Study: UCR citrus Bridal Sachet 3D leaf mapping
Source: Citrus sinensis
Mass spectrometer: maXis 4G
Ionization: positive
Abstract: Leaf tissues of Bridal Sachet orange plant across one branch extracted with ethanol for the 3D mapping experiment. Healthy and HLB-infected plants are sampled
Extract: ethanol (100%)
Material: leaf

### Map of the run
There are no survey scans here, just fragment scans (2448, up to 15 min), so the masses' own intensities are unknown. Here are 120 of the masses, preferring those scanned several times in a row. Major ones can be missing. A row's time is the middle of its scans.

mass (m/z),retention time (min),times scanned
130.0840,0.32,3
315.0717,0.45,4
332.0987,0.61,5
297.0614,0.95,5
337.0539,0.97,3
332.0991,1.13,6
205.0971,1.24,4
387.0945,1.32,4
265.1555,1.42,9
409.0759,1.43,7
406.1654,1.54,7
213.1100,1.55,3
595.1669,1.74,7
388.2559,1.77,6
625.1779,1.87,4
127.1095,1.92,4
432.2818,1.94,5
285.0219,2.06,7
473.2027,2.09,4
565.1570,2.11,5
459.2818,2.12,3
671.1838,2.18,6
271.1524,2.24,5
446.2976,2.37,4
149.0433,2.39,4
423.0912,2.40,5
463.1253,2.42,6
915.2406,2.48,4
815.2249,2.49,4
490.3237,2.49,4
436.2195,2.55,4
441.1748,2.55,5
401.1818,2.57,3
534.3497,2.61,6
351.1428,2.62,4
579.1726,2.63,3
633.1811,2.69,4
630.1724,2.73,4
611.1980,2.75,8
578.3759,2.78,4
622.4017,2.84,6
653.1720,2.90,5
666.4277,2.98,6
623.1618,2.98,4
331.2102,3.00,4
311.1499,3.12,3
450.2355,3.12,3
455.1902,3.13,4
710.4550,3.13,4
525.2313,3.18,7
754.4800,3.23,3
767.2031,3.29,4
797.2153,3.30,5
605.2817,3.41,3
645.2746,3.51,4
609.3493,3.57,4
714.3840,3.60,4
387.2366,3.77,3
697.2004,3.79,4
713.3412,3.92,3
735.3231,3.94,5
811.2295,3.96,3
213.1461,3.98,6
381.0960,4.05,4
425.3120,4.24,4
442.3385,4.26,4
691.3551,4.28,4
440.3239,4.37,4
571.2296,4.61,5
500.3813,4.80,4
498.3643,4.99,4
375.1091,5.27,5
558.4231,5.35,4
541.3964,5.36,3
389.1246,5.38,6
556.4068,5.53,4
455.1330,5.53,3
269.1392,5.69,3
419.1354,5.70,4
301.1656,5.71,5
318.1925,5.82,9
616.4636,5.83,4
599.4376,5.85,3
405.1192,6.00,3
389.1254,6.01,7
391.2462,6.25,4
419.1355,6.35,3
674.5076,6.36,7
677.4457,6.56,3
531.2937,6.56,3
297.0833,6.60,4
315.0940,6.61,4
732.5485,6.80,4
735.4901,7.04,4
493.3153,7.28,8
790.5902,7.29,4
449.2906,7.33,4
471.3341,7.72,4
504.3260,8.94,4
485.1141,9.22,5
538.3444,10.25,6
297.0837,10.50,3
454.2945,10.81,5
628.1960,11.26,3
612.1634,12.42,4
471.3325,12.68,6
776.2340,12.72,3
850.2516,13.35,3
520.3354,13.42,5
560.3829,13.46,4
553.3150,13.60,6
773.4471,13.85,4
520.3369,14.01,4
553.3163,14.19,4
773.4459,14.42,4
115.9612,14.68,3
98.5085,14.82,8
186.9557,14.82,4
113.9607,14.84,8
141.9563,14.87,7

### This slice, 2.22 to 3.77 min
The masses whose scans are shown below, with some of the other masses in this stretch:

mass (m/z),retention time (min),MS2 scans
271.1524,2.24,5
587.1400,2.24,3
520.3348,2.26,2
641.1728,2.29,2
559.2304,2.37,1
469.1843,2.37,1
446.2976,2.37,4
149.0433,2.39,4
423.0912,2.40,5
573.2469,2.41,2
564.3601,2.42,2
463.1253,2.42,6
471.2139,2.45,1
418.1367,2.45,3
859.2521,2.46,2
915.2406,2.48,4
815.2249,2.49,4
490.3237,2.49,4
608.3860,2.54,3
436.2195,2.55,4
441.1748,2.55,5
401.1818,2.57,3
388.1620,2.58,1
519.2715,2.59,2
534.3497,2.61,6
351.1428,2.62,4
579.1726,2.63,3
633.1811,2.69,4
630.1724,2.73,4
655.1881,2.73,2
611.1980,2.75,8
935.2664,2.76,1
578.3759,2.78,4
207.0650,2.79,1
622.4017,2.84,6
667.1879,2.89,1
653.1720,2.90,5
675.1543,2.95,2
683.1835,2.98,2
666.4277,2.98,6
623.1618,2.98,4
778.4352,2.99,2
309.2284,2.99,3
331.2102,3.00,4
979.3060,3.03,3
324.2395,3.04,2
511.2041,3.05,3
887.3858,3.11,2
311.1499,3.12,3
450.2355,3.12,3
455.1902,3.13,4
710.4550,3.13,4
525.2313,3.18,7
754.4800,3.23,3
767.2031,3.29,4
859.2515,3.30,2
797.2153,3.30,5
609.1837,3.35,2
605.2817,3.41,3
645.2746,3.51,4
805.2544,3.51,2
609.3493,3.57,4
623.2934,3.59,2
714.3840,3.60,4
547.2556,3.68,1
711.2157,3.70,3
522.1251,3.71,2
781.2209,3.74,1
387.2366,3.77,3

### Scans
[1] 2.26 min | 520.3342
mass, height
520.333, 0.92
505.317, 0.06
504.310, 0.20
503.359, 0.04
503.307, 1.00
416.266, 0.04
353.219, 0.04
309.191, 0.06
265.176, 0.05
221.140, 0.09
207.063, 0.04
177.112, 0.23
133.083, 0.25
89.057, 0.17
[M+NH4]+ of C22H46O12, probably undecaethylene glycol, OCCOCCOCCOCCOCCOCCOCCOCCOCCOCCOCCO. This scan alone may not settle the call. Estimated probability 0.74.
Annotated peaks:
520.333 C22H50NO12+ (precursor)
503.307 C22H47O12+
416.266 C21H38NO7+
177.112 C8H17O4+ (*CCOCCOCCOCCO)
Possible structures for C22H46O12 [M+NH4]+ (probability):
undecaethylene glycol, OCCOCCOCCOCCOCCOCCOCCOCCOCCOCCOCCO: 74%
not listed: 26%

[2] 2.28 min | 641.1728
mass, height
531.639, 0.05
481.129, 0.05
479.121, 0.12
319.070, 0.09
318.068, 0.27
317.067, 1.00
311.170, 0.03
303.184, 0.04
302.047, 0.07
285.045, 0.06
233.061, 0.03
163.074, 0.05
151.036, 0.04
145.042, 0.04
Likely formula C28H32O17 ([M+H]+, ion C28H33O17+). Estimated probability 0.85.
Annotated peaks:
481.129 C22H25O12+
317.067 C16H13O7+
285.045 C8H13O11+
163.074 C10H11O2+

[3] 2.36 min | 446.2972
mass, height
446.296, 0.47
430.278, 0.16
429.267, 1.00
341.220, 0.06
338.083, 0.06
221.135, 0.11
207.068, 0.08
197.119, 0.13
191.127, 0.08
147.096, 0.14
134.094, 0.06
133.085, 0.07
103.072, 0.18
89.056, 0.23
Likely formula C19H40O10 ([M+NH4]+, ion C19H44NO10+). This scan alone may not settle the call. Estimated probability 0.90.
Annotated peaks:
446.296 C19H44NO10+ (precursor)
429.267 C19H41O10+
191.127 C9H19O4+
133.085 C6H13O3+
Possible structures for C19H40O10 [M+NH4]+ (probability):
nonaethylene glycol monomethyl ether, COCCOCCOCCOCCOCCOCCOCCOCCOCCO: 42%
not listed: 58%

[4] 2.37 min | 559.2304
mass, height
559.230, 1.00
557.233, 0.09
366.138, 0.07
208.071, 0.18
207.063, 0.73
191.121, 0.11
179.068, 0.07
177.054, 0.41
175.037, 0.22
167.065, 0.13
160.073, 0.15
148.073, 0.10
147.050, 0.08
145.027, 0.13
Likely formula C28H34N2O10 ([M+H]+, ion C28H35N2O10+). This scan alone may not settle the call. Estimated probability 0.75.
Annotated peaks:
559.230 C28H35N2O10+ (precursor)
366.138 C14H24NO10+
207.063 C11H11O4+
177.054 C10H9O3+
175.037 C10H7O3+
167.065 C4H11N2O5+
145.027 C9H5O2+
Possible structures for C28H34N2O10 [M+H]+ (probability):
CNCCc1c[nH]c2ccc(OC3OC(COC(=O)C=Cc4cc(OC)c(O)c(OC)c4)C(O)C(O)C3O)cc12 (in silico): 12%
not listed: 88%

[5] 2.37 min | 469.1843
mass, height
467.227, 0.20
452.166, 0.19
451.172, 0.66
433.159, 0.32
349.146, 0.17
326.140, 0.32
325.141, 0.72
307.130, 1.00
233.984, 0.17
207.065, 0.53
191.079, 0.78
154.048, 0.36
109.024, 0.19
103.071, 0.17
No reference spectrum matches. Formula: undetermined. Precursor loses H2O to 451.172, 2 H2O to 433.159, C6H10O5 to 307.130.

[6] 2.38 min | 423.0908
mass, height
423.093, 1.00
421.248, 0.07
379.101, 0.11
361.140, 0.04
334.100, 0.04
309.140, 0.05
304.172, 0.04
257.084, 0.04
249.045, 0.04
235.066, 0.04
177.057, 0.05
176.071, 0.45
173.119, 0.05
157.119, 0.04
Tentative composition C17H20NaO11+. This scan alone may not settle the call.

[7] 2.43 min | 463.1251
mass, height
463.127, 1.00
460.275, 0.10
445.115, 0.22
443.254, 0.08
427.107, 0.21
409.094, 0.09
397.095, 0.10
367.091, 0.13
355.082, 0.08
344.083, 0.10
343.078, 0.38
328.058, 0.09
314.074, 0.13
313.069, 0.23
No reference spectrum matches. Formula candidates: C23H19N4O7+, score 0.16; C26H20N2NaO5+, score 0.11. Precursor loses H2O to 445.115, 3 H2O to 409.094.

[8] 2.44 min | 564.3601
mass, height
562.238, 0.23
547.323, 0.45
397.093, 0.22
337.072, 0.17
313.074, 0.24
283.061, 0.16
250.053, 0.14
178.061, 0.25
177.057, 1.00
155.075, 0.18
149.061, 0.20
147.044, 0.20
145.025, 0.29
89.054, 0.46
Tentative composition C24H54NO13+. This scan alone may not settle the call.

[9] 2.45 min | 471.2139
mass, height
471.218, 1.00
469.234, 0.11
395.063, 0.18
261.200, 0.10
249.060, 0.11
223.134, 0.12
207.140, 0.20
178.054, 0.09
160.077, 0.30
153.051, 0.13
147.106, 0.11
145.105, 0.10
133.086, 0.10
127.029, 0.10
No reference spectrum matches. Formula: undetermined. Precursor loses C12H20O10 to 147.106.

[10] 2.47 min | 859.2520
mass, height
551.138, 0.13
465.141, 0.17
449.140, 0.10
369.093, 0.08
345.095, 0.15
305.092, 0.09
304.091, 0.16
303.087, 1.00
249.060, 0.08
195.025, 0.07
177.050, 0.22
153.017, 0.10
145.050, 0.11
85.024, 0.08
Likely formula C37H46O23 ([M+H]+, ion C37H47O23+). Estimated probability 0.88. Likely class: Flavonoids.
Annotated peaks:
551.138 C25H27O14+
369.093 C20H17O7+
345.095 C18H17O7+
303.087 C16H15O6+
249.060 C9H13O8+
153.017 C7H5O4+
145.050 C6H9O4+

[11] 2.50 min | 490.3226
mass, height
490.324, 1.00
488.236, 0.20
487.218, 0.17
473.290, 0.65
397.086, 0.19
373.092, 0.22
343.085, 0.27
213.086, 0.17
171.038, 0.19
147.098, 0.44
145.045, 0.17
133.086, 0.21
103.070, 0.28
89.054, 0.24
Tentative composition C21H48NO11+. Some main peaks are unassigned, so the spectrum may be mixed.

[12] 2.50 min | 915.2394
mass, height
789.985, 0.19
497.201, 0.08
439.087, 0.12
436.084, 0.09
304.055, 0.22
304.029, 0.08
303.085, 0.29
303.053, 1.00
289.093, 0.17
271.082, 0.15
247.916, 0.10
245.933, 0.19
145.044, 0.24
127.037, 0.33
Likely formula C39H50O27 ([M+H-2H2O]+, ion C39H47O25+). Estimated probability 0.75. Likely class: Flavonoids.
Annotated peaks:
497.201 C24H33O11+
439.087 C19H19O12+
303.085 C16H15O6+
303.053 C8H15O12+
289.093 C12H17O8+
271.082 C12H15O7+

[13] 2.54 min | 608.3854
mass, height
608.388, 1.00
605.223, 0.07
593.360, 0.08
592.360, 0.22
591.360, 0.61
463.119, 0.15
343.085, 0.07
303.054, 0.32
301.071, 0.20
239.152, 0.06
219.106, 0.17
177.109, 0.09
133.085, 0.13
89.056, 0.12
Tentative composition C26H58NO14+. This scan alone may not settle the call.

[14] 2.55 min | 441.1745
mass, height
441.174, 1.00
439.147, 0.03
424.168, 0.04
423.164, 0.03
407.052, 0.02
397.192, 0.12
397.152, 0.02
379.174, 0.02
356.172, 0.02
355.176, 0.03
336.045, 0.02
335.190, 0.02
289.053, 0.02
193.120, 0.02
Tentative composition C19H30NaO10+. This scan alone may not settle the call.

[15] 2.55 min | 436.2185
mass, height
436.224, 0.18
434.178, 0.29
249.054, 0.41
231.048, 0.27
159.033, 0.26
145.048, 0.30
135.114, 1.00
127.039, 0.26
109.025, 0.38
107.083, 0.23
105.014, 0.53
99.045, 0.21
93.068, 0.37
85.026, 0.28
The ion is C19H34NO10+. This scan alone may not settle the call. Some main peaks are unassigned, so the spectrum may be mixed.

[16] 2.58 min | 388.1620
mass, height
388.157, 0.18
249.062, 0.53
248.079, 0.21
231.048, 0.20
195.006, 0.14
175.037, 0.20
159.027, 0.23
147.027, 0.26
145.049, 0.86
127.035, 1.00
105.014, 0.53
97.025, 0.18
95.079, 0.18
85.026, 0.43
Tentative composition C17H26NO9+.

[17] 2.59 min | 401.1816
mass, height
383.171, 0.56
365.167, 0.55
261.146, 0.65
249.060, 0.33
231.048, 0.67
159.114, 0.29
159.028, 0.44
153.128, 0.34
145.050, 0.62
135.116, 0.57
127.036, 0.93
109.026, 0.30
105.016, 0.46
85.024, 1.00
The ion is C19H29O9+. This scan alone may not settle the call. Some main peaks are unassigned, so the spectrum may be mixed.

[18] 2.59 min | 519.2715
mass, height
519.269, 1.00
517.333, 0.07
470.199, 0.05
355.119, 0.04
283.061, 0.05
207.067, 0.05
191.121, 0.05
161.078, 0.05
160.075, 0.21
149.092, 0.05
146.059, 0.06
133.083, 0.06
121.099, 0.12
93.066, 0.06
Likely formula C27H38N2O8 ([M+H]+, ion C27H39N2O8+). This scan alone may not settle the call. Estimated probability 0.72.
Annotated peaks:
519.269 C27H39N2O8+ (precursor)
283.061 C16H11O5+
160.075 C10H10NO+
149.092 C5H13N2O3+
146.059 C9H8NO+
121.099 C9H13+
93.066 C2H9N2O2+

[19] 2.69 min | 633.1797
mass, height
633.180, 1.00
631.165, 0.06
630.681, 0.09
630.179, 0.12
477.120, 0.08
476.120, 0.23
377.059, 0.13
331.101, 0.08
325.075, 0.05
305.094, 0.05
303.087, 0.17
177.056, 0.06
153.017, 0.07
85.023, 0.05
The ion is C28H34NaO15+.

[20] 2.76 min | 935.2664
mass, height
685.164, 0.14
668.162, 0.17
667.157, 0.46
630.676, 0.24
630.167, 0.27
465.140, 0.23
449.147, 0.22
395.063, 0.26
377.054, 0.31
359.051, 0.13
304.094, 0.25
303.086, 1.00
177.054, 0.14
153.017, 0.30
Likely formula C39H50O26 ([M+H]+, ion C39H51O26+). Estimated probability 0.73.
Annotated peaks:
667.157 C22H35O23+
377.054 C10H17O15+
303.086 C16H15O6+
177.054 C10H9O3+
153.017 C7H5O4+

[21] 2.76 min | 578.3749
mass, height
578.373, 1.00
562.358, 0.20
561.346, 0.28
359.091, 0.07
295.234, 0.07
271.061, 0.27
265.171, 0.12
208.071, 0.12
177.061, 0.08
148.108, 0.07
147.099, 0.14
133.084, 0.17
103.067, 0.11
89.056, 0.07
The ion is C25H56NO13+. This scan alone may not settle the call.

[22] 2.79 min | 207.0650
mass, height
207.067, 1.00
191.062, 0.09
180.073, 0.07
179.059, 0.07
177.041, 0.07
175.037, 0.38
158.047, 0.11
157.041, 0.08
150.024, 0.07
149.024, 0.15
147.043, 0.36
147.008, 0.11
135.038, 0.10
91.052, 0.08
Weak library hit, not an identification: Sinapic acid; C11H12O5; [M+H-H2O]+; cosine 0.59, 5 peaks. Formula candidates: C11H11O4+, score 0.74. Under C11H11O4+: assigned ions: 175.037 C10H7O3+, 149.024 C8H5O3+, 147.043 C9H7O2+. Precursor loses C2H4O2 to 147.043.

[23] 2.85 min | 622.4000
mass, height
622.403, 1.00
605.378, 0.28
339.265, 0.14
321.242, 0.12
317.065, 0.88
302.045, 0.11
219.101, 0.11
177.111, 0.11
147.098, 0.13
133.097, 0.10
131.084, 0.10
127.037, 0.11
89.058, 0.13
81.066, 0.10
Tentative composition C27H60NO14+. This scan alone may not settle the call.

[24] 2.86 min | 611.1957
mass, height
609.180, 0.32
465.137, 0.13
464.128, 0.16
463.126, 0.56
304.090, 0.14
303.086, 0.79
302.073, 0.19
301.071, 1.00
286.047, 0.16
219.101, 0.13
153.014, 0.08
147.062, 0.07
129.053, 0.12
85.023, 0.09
[M+H]+ of C28H34O15; probably Hesperidin, COc1ccc(C2CC(=O)c3c(O)cc(OC4OC(COC5OC(C)C(O)C(O)C5O)C(O)C(O)C4O)cc3O2)cc1O or a near isomer. Estimated probability 0.82.
Annotated peaks:
465.137 C22H25O11+
463.126 C22H23O11+
303.086 C16H15O6+
301.071 C16H13O6+
219.101 C13H15O3+
Possible structures for C28H34O15 [M+H]+ (probability):
Hesperidin, COc1ccc(C2CC(=O)c3c(O)cc(OC4OC(COC5OC(C)C(O)C(O)C5O)C(O)C(O)C4O)cc3O2)cc1O: 35%
Neohesperidin, COc1ccc(C2CC(=O)c3c(O)cc(OC4OC(CO)C(O)C(O)C4OC4OC(C)C(O)C(O)C4O)cc3O2)cc1O: 4%
Clematin, COc1cc(C2CC(=O)c3c(O)cc(OC4OC(COC5OC(C)C(O)C(O)C5O)C(O)C(O)C4O)cc3O2)ccc1O: 4%
COc1ccc(C=CC(=O)c2c(O)cc(OC3OC(CO)C(O)C(O)C3OC3OC(C)C(O)C(O)C3O)cc2O)cc1O: 4%
not listed: 53%

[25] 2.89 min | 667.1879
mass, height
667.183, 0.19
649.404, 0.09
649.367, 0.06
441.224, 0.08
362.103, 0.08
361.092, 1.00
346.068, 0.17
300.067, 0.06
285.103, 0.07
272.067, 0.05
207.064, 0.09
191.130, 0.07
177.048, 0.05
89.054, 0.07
Tentative composition C30H35O17+. Estimated probability 0.82.
Annotated peaks:
667.183 C30H35O17+ (precursor)
361.092 C18H17O8+
207.064 C11H11O4+
Possible structures for C30H34O17 [M+H]+ (probability):
Sudachiin C, COc1cc(-c2cc(=O)c3c(O)c(OC)c(OC4OC(COC(=O)CC(C)(O)COC=O)C(O)C(O)C4O)c(OC)c3o2)ccc1O: 9%
Sudachiin B, COc1cc(-c2cc(=O)c3c(O)c(OC)c(O)c(OC)c3o2)ccc1OC1OC(COC(=O)CC(C)(O)COC=O)C(O)C(O)C1O: 4%
COc1cc(-c2cc(=O)c3c(O)c(OC)c(OC(=O)CC(C)(O)CC(=O)O)c(OC)c3o2)ccc1OC1OC(CO)C(O)C(O)C1O: 4%
not listed: 83%

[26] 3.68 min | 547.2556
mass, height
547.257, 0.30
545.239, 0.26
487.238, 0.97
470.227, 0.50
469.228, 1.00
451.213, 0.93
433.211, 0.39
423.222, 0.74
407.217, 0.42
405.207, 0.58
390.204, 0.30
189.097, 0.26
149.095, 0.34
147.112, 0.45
Tentative composition C29H39O10+. This scan alone may not settle the call.

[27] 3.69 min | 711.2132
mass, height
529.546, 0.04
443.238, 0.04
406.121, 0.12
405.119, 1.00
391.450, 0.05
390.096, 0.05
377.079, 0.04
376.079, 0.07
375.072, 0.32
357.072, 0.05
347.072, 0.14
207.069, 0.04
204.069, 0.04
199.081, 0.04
Likely formula C32H38O18 ([M+H]+, ion C32H39O18+). Estimated probability 0.81.
Annotated peaks:
443.238 C26H35O6+

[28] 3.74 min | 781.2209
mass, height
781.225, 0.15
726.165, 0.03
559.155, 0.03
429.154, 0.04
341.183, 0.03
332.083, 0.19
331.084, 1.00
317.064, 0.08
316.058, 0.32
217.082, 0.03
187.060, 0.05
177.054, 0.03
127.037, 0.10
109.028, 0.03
Tentative composition C35H41O20+. Estimated probability 0.82.
Annotated peaks:
781.225 C35H41O20+ (precursor)
331.084 C10H19O12+
317.064 C16H13O7+
187.060 C8H11O5+

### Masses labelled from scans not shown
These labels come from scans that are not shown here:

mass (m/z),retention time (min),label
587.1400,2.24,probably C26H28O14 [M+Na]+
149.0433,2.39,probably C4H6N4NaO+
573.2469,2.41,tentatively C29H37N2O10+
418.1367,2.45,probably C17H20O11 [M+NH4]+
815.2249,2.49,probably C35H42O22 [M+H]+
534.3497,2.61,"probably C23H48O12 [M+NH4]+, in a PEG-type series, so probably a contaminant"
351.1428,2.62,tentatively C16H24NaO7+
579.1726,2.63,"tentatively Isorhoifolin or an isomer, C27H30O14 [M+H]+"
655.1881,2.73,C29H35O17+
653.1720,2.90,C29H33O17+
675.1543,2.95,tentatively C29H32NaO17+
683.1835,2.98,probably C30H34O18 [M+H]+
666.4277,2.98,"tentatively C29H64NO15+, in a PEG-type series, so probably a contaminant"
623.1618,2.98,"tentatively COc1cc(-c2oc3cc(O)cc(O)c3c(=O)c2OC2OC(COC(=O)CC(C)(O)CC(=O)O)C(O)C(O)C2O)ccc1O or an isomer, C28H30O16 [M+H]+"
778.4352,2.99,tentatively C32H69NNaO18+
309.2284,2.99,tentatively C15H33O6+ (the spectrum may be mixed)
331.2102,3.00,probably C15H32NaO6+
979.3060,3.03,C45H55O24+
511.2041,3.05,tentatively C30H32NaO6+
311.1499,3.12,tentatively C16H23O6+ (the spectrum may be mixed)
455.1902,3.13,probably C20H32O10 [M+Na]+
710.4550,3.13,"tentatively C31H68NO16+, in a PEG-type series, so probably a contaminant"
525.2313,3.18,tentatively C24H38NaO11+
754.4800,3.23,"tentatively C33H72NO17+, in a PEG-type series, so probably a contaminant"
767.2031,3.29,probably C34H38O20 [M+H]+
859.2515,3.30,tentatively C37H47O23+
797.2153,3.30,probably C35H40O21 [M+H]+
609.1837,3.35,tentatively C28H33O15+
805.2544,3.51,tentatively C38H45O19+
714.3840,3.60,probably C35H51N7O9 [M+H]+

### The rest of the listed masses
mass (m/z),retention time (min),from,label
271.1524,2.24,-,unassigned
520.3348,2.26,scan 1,"likely undecaethylene glycol, C22H46O12 [M+NH4]+, usually a lab contaminant"
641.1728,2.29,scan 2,probably C28H32O17 [M+H]+
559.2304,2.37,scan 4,probably C28H34N2O10 [M+H]+
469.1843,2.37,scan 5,unassigned
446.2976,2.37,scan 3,"probably C19H40O10 [M+NH4]+, in a PEG-type series, so probably a contaminant"
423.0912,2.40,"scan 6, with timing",probably [M+Na]+ of the molecule that gives 418.1367 (C17H20O11)
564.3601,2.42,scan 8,"tentatively C24H54NO13+, in a PEG-type series, so probably a contaminant"
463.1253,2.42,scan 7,unassigned
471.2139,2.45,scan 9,unassigned
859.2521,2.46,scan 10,probably C37H46O23 [M+H]+
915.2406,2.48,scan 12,probably C39H50O27 [M+H-2H2O]+
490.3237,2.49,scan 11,"tentatively C21H48NO11+ (the spectrum may be mixed), in a PEG-type series, so probably a contaminant"
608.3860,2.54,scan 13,"tentatively C26H58NO14+, in a PEG-type series, so probably a contaminant"
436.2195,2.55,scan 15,probably C19H34NO10+ (the spectrum may be mixed)
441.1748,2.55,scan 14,tentatively C19H30NaO10+
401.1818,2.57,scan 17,probably C19H29O9+ (the spectrum may be mixed)
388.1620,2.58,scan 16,tentatively C17H26NO9+
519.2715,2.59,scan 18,probably C27H38N2O8 [M+H]+
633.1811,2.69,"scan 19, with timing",probably [M+Na]+ of the molecule that gives 611.1980 (likely Hesperidin or an isomer)
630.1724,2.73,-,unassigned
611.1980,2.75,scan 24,"likely Hesperidin or an isomer, C28H34O15 [M+H]+"
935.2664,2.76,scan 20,probably C39H50O26 [M+H]+
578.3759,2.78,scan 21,"probably C25H56NO13+, in a PEG-type series, so probably a contaminant"
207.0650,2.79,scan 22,unassigned
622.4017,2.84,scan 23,"tentatively C27H60NO14+, in a PEG-type series, so probably a contaminant"
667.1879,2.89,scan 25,tentatively C30H35O17+
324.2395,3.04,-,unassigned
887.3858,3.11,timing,probably [2M+Na]+ of the molecule that gives 455.1902 (C20H32O10)
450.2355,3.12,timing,probably [M+NH4]+ of the molecule that gives 455.1902 (C20H32O10)
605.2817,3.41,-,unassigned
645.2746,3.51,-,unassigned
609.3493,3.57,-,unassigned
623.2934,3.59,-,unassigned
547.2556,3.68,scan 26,tentatively C29H39O10+
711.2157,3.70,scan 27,probably C32H38O18 [M+H]+
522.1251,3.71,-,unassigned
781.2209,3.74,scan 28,tentatively C35H41O20+
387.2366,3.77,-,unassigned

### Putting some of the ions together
- At 2.45 min, 2 masses probably come from one molecule, C17H20O11: 418.1367 [M+NH4]+ and 423.0912 [M+Na]+.
- At 2.75 min, 2 masses probably come from one molecule, likely Hesperidin or an isomer (C28H34O15): 611.1980 [M+H]+ and 633.1811 [M+Na]+.
- At 3.13 min, 3 masses probably come from one molecule, C20H32O10: 455.1902 [M+Na]+, 450.2355 [M+NH4]+ and 887.3858 [2M+Na]+.